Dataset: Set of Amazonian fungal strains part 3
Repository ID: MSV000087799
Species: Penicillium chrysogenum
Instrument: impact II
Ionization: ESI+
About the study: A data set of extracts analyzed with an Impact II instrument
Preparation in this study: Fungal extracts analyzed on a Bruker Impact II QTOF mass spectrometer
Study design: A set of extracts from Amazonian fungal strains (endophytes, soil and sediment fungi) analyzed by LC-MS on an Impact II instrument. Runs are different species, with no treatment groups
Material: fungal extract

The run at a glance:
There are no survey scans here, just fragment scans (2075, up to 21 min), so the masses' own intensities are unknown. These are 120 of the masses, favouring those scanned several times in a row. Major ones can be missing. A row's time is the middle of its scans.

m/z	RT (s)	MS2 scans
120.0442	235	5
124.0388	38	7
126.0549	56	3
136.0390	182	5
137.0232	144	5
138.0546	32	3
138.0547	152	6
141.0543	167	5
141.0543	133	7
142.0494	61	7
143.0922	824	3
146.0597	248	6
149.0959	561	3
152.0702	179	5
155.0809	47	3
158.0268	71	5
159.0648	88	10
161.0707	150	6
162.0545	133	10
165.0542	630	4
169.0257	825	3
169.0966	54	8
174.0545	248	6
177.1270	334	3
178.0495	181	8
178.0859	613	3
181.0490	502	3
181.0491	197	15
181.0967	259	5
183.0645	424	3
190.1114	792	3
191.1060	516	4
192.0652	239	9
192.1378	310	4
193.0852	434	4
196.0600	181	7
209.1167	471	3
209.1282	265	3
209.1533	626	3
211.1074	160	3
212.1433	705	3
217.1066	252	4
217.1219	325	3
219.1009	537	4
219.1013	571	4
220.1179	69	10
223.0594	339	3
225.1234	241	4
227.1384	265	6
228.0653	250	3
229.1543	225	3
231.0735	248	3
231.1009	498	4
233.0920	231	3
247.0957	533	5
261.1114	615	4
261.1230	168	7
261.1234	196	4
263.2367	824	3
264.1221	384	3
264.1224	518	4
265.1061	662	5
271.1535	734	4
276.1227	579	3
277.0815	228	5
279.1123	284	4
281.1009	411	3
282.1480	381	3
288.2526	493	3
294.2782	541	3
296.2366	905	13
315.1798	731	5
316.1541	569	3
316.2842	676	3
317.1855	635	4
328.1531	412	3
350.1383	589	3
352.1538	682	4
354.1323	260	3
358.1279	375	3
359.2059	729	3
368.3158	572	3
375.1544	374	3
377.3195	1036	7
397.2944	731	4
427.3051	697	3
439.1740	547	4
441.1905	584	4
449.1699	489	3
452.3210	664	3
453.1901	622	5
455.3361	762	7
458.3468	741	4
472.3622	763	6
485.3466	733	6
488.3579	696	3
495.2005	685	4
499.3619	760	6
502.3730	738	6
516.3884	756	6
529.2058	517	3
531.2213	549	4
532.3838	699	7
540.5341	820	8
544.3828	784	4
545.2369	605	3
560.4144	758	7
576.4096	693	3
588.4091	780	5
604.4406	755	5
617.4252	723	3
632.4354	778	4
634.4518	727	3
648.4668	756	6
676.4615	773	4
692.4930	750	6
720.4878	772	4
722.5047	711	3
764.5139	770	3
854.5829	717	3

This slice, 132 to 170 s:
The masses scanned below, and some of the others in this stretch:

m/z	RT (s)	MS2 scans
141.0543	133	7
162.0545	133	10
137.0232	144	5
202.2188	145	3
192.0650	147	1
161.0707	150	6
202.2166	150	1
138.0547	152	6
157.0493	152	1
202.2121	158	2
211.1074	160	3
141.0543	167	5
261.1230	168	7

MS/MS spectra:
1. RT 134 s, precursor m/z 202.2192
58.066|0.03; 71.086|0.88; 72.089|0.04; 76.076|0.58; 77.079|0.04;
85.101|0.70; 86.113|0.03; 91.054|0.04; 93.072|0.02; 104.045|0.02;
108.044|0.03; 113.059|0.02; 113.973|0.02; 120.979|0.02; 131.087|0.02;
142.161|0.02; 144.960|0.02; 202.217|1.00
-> No formula scored well. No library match.

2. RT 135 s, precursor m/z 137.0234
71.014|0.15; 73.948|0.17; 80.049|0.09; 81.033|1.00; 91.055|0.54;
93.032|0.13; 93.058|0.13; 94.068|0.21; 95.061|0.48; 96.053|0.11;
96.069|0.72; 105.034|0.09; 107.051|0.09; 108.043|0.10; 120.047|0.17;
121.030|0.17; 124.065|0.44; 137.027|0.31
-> Tentative composition C7H5O3+. A better scan would help confirm this. Much of the strong signal is not assigned to this ion.

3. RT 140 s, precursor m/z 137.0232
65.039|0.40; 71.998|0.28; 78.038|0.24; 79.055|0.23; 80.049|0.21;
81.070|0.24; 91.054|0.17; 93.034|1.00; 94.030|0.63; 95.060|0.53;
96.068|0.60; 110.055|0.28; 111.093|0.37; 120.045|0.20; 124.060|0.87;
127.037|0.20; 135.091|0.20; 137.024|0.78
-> Losses from the precursor: CO2 to 93.034. Fragments with one fitting formula: 65.039 C5H5+. No formula scored well. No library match.

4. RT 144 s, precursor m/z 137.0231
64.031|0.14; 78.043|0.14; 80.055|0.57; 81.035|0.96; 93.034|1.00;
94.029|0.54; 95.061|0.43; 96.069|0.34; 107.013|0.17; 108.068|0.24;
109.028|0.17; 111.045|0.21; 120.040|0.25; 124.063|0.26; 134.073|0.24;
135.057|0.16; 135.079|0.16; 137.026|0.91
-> Losses from the precursor: CO to 109.028, CH2O to 107.013, CO2 to 93.034. No formula scored well. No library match.

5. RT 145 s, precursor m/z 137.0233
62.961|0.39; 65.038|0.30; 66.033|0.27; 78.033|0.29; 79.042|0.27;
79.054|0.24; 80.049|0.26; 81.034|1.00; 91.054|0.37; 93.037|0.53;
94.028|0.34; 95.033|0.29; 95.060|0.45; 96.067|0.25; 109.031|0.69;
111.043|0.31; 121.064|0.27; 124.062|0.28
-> Tentative composition C7H5O3+. Much of the strong signal is not assigned to this ion.

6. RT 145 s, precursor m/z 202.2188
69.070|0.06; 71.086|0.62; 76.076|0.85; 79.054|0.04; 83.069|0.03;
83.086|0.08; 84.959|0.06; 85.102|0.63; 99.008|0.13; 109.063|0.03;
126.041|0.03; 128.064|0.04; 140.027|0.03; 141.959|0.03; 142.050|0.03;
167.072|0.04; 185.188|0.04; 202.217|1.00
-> C12H28NO+; most likely C12H27NO as [M+H]+. No structure assigned. Estimated probability 0.83.
Peaks: 69.070 C5H9+ | 71.086 C5H11+ | 76.076 C3H10NO+ | 83.086 C6H11+ | 85.102 C6H13+ | 202.217 precursor

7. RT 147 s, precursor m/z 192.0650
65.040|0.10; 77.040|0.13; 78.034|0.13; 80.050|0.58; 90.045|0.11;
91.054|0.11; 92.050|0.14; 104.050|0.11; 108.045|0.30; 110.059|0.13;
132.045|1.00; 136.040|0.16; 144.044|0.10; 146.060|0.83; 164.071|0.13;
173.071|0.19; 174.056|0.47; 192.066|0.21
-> C10H10NO3+; most likely C10H9NO3 as [M+H]+. No structure assigned. Estimated probability 0.84.
Peaks: 65.040 C5H5+ | 77.040 C6H5+ | 78.034 C5H4N+ | 80.050 C5H6N+ | 91.054 C7H7+ | 92.050 C6H6N+ | 104.050 C7H6N+ | 108.045 C6H6NO+ | 132.045 C8H6NO+ | 136.040 C7H6NO2+ | 146.060 C9H8NO+ | 164.071 C9H10NO2+ | 174.056 C10H8NO2+ | 192.066 precursor

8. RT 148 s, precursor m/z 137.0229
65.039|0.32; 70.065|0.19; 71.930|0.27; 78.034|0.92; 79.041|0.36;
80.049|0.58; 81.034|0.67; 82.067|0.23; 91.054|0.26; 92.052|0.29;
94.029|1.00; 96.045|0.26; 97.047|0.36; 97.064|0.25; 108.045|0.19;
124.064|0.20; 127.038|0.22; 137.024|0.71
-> Fragments with one fitting formula: 70.065 C4H8N+, 65.039 C5H5+. No formula scored well. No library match.

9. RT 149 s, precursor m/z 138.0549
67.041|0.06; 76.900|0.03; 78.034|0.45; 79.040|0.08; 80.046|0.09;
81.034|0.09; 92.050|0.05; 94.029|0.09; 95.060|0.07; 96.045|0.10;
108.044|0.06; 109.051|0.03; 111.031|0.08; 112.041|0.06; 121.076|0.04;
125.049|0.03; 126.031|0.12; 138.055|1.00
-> Ion formula C7H8NO2+; adduct and structure open. A better scan would help confirm this. Estimated probability 0.98.
Peaks: 78.034 C5H4N+ | 81.034 C5H5O+ | 92.050 C6H6N+ | 94.029 C5H4NO+ | 96.045 C5H6NO+ | 108.044 C6H6NO+ | 111.031 C5H5NO2+• | 138.055 precursor

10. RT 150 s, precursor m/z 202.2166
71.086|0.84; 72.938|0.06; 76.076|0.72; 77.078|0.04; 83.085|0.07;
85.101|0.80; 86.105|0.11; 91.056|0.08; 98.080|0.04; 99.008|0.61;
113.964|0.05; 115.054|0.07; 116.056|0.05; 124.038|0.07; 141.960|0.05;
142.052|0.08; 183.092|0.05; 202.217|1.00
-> C12H28NO+; most likely C12H27NO as [M+H]+. No structure assigned. A better scan would help confirm this. Estimated probability 0.85.
Peaks: 71.086 C5H11+ | 76.076 C3H10NO+ | 83.085 C6H11+ | 85.101 C6H13+ | 202.217 precursor

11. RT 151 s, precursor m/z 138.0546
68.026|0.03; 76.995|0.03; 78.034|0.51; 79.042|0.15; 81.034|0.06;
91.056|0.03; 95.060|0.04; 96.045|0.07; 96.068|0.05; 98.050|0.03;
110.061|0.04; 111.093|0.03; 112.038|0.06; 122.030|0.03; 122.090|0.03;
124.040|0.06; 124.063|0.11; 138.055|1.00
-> Ion formula C7H8NO2+; adduct and structure open. Estimated probability 1.00.
Peaks: 78.034 C5H4N+ | 79.042 C5H5N+• | 81.034 C5H5O+ | 96.045 C5H6NO+ | 110.061 C6H8NO+ | 124.040 C6H6NO2+ | 138.055 precursor

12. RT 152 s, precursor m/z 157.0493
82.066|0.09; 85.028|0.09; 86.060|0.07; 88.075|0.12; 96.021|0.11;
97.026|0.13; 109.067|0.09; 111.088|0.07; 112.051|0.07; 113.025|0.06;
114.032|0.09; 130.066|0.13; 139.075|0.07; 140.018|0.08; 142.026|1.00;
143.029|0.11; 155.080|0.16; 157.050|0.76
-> C7H9O4+; most likely C7H8O4 as [M+H]+. No structure assigned. Estimated probability 0.72.
Chance of each structure for C7H8O4 [M+H]+: 3,4-dimethoxyfuran-2-carbaldehyde, COc1coc(C=O)c1OC: 0.08 | 2-(hydroxymethyl)-5-methoxy-4H-pyran-4-one, COc1coc(CO)cc1=O: 0.05 | 4-hydroxy-3-methoxy-6-methylpyran-2-one, COc1c(O)cc(C)oc1=O: 0.04 | 3-hydroxy-2-methoxy-6-methylpyran-4-one, COc1oc(C)cc(=O)c1O: 0.04 | none of these: 0.79
Peaks: 85.028 C4H5O2+ | 96.021 C5H4O2+• | 142.026 C6H6O4+• | 157.050 precursor

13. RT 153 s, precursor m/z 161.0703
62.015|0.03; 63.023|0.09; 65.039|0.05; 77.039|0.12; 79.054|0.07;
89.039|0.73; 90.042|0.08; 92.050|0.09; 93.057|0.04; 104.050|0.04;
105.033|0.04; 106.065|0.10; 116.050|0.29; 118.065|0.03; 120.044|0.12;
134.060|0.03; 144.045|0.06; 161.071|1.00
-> C9H9N2O+; most likely C9H8N2O as [M+H]+. No structure assigned. Estimated probability 0.98.
Peaks: 63.023 C5H3+ | 65.039 C5H5+ | 77.039 C6H5+ | 79.054 C6H7+ | 89.039 C7H5+ | 92.050 C6H6N+ | 104.050 C7H6N+ | 105.033 C7H5O+ | 106.065 C7H8N+ | 116.050 C8H6N+ | 120.044 C7H6NO+ | 134.060 C8H8NO+ | 144.045 C9H6NO+ | 161.071 precursor

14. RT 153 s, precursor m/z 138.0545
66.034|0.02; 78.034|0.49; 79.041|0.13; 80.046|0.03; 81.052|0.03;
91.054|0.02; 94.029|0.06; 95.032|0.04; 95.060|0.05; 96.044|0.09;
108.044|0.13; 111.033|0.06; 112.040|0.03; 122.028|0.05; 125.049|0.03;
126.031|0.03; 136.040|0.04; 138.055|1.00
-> Ion formula C7H8NO2+; adduct and structure open. Estimated probability 1.00. Likely class: Pyridines and derivatives.
Peaks: 66.034 C4H4N+ | 78.034 C5H4N+ | 79.041 C5H5N+• | 94.029 C5H4NO+ | 96.044 C5H6NO+ | 108.044 C6H6NO+ | 111.033 C5H5NO2+• | 138.055 precursor

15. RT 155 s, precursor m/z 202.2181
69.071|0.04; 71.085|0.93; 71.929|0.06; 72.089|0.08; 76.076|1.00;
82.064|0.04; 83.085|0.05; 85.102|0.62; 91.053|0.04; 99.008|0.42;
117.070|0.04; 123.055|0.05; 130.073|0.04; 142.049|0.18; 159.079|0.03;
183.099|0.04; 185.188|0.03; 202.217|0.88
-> Fragments with one fitting formula: 85.102 C6H13+, 76.076 C3H10NO+, 71.085 C5H11+. No formula scored well. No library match.

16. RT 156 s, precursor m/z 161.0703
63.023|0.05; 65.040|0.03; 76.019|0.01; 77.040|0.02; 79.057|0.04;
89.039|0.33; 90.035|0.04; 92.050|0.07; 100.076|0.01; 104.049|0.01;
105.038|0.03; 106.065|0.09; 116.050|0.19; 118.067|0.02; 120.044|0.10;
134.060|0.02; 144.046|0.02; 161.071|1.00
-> Ion formula C9H9N2O+; adduct and structure open. Estimated probability 1.00.
Peaks: 63.023 C5H3+ | 65.040 C5H5+ | 77.040 C6H5+ | 89.039 C7H5+ | 92.050 C6H6N+ | 104.049 C7H6N+ | 106.065 C7H8N+ | 116.050 C8H6N+ | 120.044 C7H6NO+ | 134.060 C8H8NO+ | 161.071 precursor

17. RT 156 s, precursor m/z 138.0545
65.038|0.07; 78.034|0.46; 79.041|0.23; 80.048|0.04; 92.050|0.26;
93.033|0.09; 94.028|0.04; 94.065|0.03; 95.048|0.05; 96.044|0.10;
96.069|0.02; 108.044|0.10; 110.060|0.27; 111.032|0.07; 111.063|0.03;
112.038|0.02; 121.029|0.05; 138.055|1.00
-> Ion formula C7H8NO2+; adduct and structure open. Estimated probability 1.00.
Peaks: 65.038 C5H5+ | 78.034 C5H4N+ | 79.041 C5H5N+• | 92.050 C6H6N+ | 93.033 C6H5O+ | 94.028 C5H4NO+ | 94.065 C6H8N+ | 96.044 C5H6NO+ | 108.044 C6H6NO+ | 110.060 C6H8NO+ | 111.032 C5H5NO2+• | 121.029 C7H5O2+ | 138.055 precursor

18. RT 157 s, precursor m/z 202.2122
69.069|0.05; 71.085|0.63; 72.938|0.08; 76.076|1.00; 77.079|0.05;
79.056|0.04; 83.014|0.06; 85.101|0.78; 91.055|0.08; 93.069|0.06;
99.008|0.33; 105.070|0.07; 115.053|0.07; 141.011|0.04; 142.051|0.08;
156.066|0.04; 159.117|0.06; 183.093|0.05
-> No formula scored well. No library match.

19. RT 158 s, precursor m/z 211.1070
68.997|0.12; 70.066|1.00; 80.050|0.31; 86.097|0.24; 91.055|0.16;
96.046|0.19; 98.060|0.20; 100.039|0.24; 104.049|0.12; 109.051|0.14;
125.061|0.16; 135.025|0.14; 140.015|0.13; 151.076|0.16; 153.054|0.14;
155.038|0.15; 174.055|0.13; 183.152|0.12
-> C10H15N2O3+; most likely C10H14N2O3 as [M+H]+. No structure assigned. Estimated probability 0.75.
Peaks: 68.997 C3HO2+ | 70.066 C4H8N+ | 80.050 C5H6N+ | 86.097 C5H12N+ | 91.055 C7H7+ | 98.060 C5H8NO+ | 100.039 C4H6NO2+ | 104.049 C7H6N+ | 151.076 C9H11O2+ | 153.054 C8H9O3+

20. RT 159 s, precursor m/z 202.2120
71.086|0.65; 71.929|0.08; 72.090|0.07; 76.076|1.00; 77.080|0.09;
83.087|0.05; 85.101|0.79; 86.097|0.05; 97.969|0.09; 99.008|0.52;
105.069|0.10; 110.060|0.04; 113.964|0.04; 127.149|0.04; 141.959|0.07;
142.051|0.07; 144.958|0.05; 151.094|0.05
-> No formula scored well. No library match.

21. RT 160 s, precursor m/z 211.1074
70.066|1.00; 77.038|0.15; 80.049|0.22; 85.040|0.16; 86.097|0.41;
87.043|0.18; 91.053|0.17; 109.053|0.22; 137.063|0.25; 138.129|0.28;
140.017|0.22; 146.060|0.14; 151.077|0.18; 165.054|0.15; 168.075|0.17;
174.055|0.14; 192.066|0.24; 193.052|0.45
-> Tentative composition C10H15N2O3+. Estimated probability 0.71.
Peaks: 70.066 C4H8N+ | 77.038 C6H5+ | 80.049 C5H6N+ | 85.040 C3H5N2O+ | 86.097 C5H12N+ | 109.053 C6H7NO+• | 146.060 C9H8NO+ | 165.054 C9H9O3+

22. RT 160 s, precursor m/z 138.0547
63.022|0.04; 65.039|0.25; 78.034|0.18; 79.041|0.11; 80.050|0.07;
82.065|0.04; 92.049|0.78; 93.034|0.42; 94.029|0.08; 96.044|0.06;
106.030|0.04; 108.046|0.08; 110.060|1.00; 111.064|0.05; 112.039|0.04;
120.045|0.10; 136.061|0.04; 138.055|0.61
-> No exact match. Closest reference: 2-Acetamidophenol, CC(=O)Nc1ccccc1O ([M+H]+ 152.0706), shifted by -14.0157 (-CH2). Ion C7H8NO2+, neutral C7H7NO2. The formula is firmer than the structure.
Peaks: 65.039 C5H5+ | 78.034 C5H4N+ | 79.041 C5H5N+• | 80.050 C5H6N+ | 82.065 C5H8N+ | 92.049 C6H6N+ | 93.034 C6H5O+ | 96.044 C5H6NO+ | 110.060 C6H8NO+ | 120.045 C7H6NO+ | 138.055 precursor

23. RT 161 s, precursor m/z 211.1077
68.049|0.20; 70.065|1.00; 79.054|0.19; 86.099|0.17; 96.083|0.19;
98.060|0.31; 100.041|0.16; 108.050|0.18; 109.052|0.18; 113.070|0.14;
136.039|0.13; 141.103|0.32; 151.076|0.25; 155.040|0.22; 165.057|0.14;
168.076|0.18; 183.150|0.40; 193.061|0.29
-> Tentative composition C10H15N2O3+.

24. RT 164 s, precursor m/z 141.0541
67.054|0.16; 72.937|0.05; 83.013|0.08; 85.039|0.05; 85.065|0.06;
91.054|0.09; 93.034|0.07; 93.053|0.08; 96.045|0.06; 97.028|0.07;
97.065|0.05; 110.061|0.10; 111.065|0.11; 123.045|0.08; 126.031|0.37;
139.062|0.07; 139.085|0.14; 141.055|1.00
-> Ion formula C7H9O3+; adduct and structure open.

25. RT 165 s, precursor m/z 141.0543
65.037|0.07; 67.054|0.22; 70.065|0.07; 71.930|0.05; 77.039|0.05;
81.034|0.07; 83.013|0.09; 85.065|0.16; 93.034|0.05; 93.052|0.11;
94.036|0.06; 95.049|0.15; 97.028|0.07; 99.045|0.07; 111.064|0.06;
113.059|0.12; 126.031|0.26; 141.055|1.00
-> Ion C7H9O3+; neutral C7H8O3, RDBE 4; structure open.
Peaks: 67.054 C5H7+ | 77.039 C6H5+ | 81.034 C5H5O+ | 83.013 C4H3O2+ | 85.065 C5H9O+ | 93.034 C6H5O+ | 95.049 C6H7O+ | 97.028 C5H5O2+ | 99.045 C5H7O2+ | 113.059 C6H9O2+ | 126.031 C6H6O3+• | 141.055 precursor

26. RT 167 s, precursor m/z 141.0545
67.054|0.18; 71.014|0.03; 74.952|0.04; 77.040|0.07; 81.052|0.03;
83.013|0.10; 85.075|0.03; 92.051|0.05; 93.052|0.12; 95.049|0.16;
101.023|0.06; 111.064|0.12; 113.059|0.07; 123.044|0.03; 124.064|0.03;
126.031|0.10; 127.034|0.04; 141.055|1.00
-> Losses from the precursor: CO to 113.059, CH2O2 to 95.049, CH4S to 93.052, C2H2O3 to 67.054. Fragments with one fitting formula: 123.044 C7H7O2+, 101.023 C4H5O3+, 95.049 C6H7O+, 83.013 C4H3O2+, 71.014 C3H3O2+, 67.054 C5H7+. No formula scored well. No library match.

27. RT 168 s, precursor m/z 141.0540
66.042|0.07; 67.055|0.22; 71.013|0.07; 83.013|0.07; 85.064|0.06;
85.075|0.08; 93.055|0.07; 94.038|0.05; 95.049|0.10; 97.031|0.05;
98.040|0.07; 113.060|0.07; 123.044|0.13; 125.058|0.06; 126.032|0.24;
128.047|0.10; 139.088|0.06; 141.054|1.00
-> Ion formula C7H9O3+; adduct and structure open. Estimated probability 1.00.
Chance of each structure for C7H8O3 [M+H]+: 5-Methoxyresorcinol, COc1cc(O)cc(O)c1: 0.21 | 2,4,6-trihydroxytoluene, Cc1c(O)cc(O)cc1O: 0.10 | none of these: 0.69
Peaks: 67.055 C5H7+ | 71.013 C3H3O2+ | 83.013 C4H3O2+ | 85.064 C5H9O+ | 95.049 C6H7O+ | 113.060 C6H9O2+ | 123.044 C7H7O2+ | 126.032 C6H6O3+• | 141.054 precursor

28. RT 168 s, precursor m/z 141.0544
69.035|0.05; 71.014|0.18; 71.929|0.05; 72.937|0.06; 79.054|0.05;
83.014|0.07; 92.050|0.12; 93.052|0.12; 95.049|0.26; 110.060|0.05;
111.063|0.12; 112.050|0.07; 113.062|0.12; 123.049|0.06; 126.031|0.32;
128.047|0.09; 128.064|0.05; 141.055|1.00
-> [M+H]+ of C7H8O3; best candidate, uncertain: Ethyl maltol, CCc1occc(=O)c1O.

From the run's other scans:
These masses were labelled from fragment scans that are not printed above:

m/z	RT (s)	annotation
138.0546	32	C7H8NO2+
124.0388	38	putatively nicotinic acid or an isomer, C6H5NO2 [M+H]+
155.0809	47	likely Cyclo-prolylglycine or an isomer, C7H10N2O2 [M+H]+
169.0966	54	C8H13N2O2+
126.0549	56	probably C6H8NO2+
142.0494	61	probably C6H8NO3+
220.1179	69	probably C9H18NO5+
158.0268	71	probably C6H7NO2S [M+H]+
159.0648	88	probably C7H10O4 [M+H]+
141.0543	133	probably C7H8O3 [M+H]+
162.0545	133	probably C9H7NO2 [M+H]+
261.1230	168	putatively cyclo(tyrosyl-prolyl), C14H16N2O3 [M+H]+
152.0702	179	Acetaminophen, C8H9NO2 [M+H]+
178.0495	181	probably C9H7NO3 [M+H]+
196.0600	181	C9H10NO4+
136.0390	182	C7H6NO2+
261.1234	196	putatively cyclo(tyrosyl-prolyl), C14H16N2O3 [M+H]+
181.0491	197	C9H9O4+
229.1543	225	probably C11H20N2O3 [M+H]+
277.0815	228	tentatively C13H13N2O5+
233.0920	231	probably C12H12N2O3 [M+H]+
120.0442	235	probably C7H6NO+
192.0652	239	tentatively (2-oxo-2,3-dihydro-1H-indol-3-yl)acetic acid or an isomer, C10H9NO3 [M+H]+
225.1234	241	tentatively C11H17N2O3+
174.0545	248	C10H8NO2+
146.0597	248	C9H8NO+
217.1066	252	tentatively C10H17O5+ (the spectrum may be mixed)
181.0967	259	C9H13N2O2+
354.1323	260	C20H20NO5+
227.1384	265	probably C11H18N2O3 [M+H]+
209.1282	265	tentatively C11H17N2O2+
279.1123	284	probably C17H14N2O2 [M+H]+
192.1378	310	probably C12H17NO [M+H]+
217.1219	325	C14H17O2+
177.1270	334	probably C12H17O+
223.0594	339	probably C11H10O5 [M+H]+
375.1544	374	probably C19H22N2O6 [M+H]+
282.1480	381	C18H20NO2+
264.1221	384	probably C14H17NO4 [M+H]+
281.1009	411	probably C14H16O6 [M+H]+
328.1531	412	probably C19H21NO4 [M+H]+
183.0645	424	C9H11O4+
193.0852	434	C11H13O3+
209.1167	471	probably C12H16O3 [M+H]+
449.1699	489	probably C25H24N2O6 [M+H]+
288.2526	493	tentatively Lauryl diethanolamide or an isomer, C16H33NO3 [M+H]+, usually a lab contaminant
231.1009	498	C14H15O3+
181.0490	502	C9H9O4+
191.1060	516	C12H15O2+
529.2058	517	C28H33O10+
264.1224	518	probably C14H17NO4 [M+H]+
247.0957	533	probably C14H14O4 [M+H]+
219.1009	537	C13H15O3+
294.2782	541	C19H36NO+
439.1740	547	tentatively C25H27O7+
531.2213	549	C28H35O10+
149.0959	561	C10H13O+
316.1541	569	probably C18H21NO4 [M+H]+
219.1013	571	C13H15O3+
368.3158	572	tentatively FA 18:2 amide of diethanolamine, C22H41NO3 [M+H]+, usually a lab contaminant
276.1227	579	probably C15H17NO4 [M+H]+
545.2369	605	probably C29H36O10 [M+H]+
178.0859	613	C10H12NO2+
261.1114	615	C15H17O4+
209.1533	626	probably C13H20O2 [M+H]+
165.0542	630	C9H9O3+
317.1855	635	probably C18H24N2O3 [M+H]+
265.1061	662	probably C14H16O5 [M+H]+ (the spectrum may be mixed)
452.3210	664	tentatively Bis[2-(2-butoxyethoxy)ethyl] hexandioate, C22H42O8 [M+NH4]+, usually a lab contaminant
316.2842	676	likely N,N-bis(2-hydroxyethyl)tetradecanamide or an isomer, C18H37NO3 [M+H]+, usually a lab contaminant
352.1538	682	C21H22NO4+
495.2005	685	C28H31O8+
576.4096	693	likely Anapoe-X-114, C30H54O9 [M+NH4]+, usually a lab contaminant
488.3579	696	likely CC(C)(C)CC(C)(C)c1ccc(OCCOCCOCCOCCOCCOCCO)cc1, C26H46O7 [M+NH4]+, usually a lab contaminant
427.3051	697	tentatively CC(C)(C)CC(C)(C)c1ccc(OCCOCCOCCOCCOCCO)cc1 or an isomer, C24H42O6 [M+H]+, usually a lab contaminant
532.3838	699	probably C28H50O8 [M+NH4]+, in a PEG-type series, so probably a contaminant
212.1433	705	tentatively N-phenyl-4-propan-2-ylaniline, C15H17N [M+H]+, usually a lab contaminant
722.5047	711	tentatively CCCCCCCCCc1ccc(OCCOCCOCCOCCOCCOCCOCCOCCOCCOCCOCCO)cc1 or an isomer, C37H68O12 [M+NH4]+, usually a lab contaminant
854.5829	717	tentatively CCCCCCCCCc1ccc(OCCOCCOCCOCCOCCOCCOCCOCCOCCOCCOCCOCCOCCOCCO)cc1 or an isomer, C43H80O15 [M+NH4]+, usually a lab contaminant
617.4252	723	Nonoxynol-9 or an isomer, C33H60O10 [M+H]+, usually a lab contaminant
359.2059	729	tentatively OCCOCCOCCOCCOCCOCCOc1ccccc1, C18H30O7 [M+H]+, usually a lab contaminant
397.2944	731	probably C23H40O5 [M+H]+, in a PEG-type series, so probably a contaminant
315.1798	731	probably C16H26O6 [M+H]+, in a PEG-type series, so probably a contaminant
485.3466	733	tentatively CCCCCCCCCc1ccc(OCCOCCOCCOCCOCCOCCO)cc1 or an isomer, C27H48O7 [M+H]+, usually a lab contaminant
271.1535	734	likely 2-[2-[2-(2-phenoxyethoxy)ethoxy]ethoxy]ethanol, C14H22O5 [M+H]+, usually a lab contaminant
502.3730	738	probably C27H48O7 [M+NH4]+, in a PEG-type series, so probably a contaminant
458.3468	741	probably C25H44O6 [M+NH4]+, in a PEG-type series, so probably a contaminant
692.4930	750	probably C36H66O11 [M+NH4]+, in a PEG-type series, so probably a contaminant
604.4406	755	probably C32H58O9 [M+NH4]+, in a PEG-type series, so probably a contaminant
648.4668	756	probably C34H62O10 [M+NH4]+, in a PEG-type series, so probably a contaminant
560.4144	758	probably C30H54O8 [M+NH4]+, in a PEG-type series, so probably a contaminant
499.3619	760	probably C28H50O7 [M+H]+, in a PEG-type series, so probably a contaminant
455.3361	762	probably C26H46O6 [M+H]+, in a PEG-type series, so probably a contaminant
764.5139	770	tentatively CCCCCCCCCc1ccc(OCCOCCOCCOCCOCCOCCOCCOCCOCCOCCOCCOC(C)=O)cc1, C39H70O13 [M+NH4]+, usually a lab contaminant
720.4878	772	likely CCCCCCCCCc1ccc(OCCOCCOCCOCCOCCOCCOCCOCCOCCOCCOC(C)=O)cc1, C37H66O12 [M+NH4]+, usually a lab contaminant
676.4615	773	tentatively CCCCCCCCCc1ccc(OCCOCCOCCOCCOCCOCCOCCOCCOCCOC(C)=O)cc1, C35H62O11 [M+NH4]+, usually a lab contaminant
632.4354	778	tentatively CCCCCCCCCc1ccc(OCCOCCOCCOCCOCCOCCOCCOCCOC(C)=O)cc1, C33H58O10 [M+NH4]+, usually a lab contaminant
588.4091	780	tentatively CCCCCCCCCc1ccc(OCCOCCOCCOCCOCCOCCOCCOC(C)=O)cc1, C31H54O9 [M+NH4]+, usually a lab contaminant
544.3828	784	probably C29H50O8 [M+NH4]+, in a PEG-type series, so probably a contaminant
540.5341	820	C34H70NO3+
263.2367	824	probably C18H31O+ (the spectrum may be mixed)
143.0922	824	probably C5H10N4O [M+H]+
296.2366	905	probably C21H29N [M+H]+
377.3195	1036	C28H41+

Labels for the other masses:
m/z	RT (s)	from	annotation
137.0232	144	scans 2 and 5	tentatively C7H5O3+ (the spectrum may be mixed)
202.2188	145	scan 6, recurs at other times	probably C12H27NO [M+H]+ (perhaps background, or a peak's tail)
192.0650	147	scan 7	probably C10H9NO3 [M+H]+
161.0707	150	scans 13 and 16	probably C9H8N2O [M+H]+
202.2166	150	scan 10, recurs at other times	probably C12H27NO [M+H]+ (perhaps background, or a peak's tail)
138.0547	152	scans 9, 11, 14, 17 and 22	probably C7H7NO2 [M+H]+
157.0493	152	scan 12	probably C7H8O4 [M+H]+
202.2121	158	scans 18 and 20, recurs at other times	unassigned (perhaps background, or a peak's tail)
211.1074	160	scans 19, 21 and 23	probably C10H14N2O3 [M+H]+
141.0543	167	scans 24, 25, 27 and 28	tentatively Ethyl maltol, C7H8O3 [M+H]+
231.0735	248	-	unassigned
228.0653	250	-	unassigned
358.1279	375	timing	probably [M+H-NH3]+ of the molecule that gives 375.1544 (C19H22N2O6)
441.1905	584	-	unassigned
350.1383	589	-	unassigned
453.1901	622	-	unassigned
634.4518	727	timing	probably [M+NH4]+ of the molecule that gives 617.4252 (Nonoxynol-9 or an isomer), usually a lab contaminant
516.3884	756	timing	probably [M+NH4]+ of the molecule that gives 499.3619 (C28H50O7), in a PEG-type series, so probably a contaminant
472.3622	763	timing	probably [M+NH4]+ of the molecule that gives 455.3361 (C26H46O6), in a PEG-type series, so probably a contaminant
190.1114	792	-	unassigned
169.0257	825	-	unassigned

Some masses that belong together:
- At 374 s, 2 masses probably come from one molecule, C19H22N2O6: 375.1544 [M+H]+ and 358.1279 [M+H-NH3]+.
- At 723 s, 2 masses probably come from one molecule, Nonoxynol-9 or an isomer (C33H60O10), usually a lab contaminant: 617.4252 [M+H]+ and 634.4518 [M+NH4]+.
- At 760 s, 2 masses probably come from one molecule, C28H50O7, in a PEG-type series, so probably a contaminant: 499.3619 [M+H]+ and 516.3884 [M+NH4]+.
- At 762 s, 2 masses probably come from one molecule, C26H46O6, in a PEG-type series, so probably a contaminant: 455.3361 [M+H]+ and 472.3622 [M+NH4]+.